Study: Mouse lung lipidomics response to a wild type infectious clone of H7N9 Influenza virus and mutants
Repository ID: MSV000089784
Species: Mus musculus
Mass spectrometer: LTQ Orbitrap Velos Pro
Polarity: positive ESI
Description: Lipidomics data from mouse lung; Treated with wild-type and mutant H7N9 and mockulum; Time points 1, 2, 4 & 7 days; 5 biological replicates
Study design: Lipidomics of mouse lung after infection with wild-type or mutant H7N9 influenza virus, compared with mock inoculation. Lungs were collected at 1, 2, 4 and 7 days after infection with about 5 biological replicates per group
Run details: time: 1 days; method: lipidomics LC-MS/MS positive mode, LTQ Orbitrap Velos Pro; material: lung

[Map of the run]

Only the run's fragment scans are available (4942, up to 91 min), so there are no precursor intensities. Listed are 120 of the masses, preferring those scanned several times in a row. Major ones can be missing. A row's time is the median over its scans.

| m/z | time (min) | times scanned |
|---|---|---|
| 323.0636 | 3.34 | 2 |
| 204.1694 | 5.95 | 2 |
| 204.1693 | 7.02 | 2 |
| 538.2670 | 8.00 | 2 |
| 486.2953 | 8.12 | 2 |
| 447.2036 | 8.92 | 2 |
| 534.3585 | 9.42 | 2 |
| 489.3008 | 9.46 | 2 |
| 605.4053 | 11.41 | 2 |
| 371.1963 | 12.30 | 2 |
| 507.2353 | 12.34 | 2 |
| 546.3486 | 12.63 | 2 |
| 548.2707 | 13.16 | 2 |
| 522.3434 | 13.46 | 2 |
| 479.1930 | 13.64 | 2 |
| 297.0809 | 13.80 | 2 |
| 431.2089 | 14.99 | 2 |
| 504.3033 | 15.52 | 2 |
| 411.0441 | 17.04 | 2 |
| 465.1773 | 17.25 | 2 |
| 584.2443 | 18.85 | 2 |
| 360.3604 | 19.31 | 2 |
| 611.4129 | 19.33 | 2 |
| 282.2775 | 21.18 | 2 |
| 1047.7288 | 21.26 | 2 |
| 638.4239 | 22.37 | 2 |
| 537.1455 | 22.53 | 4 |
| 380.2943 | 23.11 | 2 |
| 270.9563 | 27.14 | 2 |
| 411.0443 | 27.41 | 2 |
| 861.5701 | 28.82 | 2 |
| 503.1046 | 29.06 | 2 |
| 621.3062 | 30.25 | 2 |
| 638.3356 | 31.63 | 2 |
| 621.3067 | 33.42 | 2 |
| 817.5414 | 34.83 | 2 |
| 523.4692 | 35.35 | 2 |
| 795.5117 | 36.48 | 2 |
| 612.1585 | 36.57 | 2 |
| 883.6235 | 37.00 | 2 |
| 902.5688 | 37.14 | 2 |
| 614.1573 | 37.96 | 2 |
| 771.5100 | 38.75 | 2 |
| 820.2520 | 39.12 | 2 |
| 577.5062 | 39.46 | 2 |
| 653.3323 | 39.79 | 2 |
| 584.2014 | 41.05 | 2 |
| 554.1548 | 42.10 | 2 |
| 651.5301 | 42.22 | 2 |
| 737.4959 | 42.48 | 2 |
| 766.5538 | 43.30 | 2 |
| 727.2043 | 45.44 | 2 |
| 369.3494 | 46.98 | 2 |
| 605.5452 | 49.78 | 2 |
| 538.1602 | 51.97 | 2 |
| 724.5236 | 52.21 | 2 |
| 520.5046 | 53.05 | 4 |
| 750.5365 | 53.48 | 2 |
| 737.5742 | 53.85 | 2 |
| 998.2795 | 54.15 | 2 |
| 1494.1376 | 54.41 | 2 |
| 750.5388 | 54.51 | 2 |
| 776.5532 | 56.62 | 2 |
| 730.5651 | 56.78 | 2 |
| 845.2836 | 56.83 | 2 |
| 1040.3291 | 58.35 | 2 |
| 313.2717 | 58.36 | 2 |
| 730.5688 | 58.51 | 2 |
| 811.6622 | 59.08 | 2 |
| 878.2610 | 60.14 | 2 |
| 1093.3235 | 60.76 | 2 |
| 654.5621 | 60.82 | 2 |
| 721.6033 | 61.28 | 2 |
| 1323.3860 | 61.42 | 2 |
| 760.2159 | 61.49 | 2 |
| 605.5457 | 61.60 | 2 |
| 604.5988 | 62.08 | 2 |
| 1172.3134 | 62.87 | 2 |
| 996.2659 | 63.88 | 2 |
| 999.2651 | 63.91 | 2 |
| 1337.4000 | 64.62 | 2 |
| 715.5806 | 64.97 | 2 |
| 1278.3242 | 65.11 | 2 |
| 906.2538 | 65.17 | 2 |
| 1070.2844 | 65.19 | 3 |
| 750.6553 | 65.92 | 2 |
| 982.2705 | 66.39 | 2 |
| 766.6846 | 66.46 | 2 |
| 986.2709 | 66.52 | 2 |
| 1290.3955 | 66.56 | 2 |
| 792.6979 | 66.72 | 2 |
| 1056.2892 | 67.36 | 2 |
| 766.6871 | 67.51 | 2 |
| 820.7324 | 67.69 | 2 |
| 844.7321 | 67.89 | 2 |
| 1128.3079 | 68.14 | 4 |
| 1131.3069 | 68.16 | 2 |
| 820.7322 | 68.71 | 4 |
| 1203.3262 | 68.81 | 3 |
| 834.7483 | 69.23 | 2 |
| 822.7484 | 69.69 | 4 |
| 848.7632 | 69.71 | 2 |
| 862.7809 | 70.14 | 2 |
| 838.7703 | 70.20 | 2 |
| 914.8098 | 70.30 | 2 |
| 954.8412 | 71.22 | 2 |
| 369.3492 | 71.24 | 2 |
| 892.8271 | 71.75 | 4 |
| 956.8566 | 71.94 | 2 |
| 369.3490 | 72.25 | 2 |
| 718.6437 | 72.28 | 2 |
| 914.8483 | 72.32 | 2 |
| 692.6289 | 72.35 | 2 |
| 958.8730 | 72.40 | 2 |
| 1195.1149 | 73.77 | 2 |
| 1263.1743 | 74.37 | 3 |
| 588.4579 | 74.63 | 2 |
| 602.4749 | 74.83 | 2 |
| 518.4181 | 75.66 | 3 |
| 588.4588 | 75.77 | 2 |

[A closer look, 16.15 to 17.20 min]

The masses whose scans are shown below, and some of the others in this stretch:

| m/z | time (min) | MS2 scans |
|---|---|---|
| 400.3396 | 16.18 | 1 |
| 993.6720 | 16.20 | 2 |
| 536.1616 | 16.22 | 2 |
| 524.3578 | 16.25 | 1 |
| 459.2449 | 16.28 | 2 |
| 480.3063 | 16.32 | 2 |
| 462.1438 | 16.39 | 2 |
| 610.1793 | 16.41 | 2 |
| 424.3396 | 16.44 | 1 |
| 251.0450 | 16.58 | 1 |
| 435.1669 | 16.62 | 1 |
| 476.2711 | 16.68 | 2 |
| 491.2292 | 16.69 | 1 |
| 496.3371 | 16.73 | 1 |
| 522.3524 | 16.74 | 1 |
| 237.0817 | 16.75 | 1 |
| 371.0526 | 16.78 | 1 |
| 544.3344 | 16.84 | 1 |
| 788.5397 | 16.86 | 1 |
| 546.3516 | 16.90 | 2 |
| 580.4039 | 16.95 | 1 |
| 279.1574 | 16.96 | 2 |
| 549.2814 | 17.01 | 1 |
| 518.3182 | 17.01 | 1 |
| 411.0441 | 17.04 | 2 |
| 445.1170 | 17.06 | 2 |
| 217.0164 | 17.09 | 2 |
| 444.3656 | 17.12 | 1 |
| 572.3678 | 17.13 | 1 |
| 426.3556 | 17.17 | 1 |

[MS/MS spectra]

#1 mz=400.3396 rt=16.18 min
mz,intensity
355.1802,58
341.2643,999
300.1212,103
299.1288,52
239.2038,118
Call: Best ion formula, uncertain: C23H46NO4+. Some main peaks are unassigned, so the spectrum may be mixed.

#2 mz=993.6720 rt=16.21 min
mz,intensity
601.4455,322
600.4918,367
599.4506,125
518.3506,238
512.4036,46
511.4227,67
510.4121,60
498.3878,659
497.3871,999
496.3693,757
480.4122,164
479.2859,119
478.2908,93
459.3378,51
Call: Best ion formula, uncertain: C48H101N2O14P2+. What was isolated is the M+2 isotope of that ion. Estimated probability 0.78.

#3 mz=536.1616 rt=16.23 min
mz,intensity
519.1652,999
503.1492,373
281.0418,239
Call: Likely siloxane background ion. This scan alone may not settle the call. Estimated probability 0.93.

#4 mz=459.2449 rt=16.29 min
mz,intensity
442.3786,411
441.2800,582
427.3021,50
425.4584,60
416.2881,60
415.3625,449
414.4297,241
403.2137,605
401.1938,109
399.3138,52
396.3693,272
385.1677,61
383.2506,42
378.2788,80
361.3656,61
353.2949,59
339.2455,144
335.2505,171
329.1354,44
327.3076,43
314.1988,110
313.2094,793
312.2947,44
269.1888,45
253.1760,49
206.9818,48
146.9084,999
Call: Best ion formula, uncertain: C21H41NaO7P+. This scan alone may not settle the call.

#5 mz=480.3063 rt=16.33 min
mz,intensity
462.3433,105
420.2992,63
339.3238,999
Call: Best ion formula, uncertain: C23H47NO7P+. Estimated probability 0.86. Likely class: Glycerophospholipids. This scan alone may not settle the call.
Peaks: 339.3238 = C22H43O2+

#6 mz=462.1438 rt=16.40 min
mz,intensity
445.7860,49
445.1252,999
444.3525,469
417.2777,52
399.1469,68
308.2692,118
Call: Likely siloxane background ion. This scan alone may not settle the call. Estimated probability 0.93.

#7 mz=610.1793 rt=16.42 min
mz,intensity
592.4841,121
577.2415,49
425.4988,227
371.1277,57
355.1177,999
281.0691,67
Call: Likely siloxane background ion. This scan alone may not settle the call. Estimated probability 0.93.

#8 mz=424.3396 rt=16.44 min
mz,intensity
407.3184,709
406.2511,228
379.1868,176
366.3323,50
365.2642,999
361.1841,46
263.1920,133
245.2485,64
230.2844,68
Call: Best ion formula, uncertain: C25H46NO4+. Some main peaks are unassigned, so the spectrum may be mixed.

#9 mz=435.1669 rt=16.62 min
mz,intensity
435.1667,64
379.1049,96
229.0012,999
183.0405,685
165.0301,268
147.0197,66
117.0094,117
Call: C19H33O7P2+; most likely C19H32O7P2 as [M+H]+. No structure assigned. Estimated probability 0.94. Likely class: Benzene and substituted derivatives.
Ranked candidates for C19H32O7P2 [M+H]+: CC(C)(C)c1ccc(OP2OCC(CO)(COP(O)O)CO2)c(C(C)(C)C)c1 (in silico): 0.20; other: 0.80
Peaks: 147.0197 = C5H8O3P+; 165.0301 = C5H10O4P+; 229.0012 = C5H11O6P2+; 379.1049 = C15H25O7P2+ loss of C4H8; 435.1667 = C19H33O7P2+ precursor

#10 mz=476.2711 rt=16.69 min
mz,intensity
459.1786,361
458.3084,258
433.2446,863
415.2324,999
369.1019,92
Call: The ion is C21H44NNaO7P+. This scan alone may not settle the call. Some main peaks are unassigned, so the spectrum may be mixed.

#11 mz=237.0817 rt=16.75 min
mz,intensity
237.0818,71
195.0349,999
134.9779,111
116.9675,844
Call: Likely inorganic or metal-containing ion. Estimated probability 0.93.

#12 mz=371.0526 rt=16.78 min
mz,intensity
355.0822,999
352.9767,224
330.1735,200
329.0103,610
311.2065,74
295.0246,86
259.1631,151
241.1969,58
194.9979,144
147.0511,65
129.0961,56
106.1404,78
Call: Likely metal adduct ion. This scan alone may not settle the call. Estimated probability 0.72.

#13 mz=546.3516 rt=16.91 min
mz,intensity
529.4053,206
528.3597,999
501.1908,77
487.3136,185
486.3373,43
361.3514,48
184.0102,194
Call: The ion is C28H53NO7P+. This scan alone may not settle the call. Some main peaks are unassigned, so the spectrum may be mixed.

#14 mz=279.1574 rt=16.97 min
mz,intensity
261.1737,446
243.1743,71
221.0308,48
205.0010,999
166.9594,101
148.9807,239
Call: The ion is C16H23O4+. This scan alone may not settle the call. Some main peaks are unassigned, so the spectrum may be mixed.

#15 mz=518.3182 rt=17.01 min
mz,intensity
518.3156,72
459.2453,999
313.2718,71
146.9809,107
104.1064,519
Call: Lipid LPC 16:0 (C24H50NO7P, [M+Na]+); chains and positions are not fixed. Estimated probability 0.97.
Peaks: 104.1064 = C5H14NO+; 146.9809 = C2H5NaO4P+; 313.2718 = C19H37O3+; 459.2453 = C21H41NaO7P+ loss of C3H9N; 518.3156 = C24H50NNaO7P+ precursor

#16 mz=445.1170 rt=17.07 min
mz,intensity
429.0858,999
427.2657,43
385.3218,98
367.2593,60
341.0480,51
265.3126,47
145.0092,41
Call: Likely siloxane background ion. This scan alone may not settle the call. Estimated probability 0.93.

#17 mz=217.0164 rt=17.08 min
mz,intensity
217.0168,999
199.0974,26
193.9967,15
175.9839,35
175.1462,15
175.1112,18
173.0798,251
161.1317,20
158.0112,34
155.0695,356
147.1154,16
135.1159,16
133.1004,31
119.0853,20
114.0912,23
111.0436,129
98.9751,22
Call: Fragments with one fitting formula: 111.0436 C6H7O2+. Formula: undetermined. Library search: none.

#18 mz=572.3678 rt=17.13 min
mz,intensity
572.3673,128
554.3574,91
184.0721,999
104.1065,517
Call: lysophosphatidylcholine; LPC 22:4; C30H54NO7P; [M+H]+.
Peaks: 104.1065 = C5H14NO+; 184.0721 = C5H15NO4P+; 554.3574 = C30H53NO6P+ loss of H2O; 572.3673 = C30H55NO7P+ precursor

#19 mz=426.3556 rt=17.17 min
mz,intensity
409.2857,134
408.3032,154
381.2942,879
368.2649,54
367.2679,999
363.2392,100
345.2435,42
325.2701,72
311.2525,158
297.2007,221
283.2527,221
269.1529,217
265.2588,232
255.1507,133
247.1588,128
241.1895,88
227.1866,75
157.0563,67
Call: Best ion formula, uncertain: C25H48NO4+. This scan alone may not settle the call. Some main peaks are unassigned, so the spectrum may be mixed.

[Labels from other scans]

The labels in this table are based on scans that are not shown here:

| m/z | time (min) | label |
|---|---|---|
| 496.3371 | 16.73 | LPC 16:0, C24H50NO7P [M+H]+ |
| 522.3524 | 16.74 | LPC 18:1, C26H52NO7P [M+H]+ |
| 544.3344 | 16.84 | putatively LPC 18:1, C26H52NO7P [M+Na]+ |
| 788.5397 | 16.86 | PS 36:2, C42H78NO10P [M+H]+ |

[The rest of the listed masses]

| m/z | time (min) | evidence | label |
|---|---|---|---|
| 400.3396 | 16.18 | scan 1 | tentatively C23H46NO4+ (the spectrum may be mixed) |
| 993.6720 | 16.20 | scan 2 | perhaps an isotope peak of C48H101N2O14P2+ |
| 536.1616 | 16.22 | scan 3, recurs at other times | probably a siloxane background ion (perhaps background, or a peak's tail) |
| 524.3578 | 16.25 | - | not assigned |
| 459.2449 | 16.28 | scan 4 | tentatively C21H41NaO7P+ |
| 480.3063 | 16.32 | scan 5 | tentatively C23H47NO7P+ |
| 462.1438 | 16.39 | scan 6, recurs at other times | probably a siloxane background ion (perhaps background, or a peak's tail) |
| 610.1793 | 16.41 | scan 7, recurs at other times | probably a siloxane background ion (perhaps background, or a peak's tail) |
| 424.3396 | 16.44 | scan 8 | tentatively C25H46NO4+ (the spectrum may be mixed) |
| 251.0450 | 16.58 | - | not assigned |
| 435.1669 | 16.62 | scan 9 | probably C19H32O7P2 [M+H]+ |
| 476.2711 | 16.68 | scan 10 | probably C21H44NNaO7P+ (the spectrum may be mixed) |
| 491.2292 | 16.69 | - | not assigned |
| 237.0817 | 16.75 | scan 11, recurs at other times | probably an inorganic or metal-containing ion (perhaps background, or a peak's tail) |
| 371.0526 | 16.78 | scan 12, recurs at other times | probably a metal adduct ion (perhaps background, or a peak's tail) |
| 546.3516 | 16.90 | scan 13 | probably C28H53NO7P+ (the spectrum may be mixed) |
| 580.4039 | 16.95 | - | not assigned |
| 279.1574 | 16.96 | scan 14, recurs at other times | probably C16H23O4+ (the spectrum may be mixed) (perhaps background, or a peak's tail) |
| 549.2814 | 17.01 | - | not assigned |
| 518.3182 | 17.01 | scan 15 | LPC 16:0, C24H50NO7P [M+Na]+ |
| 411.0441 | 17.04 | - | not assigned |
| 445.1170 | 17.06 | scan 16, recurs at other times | probably a siloxane background ion (perhaps background, or a peak's tail) |
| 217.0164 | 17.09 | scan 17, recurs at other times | not assigned (perhaps background, or a peak's tail) |
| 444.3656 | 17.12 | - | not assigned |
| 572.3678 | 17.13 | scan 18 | LPC 22:4, C30H54NO7P [M+H]+ |
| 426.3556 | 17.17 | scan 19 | tentatively C25H48NO4+ (the spectrum may be mixed) |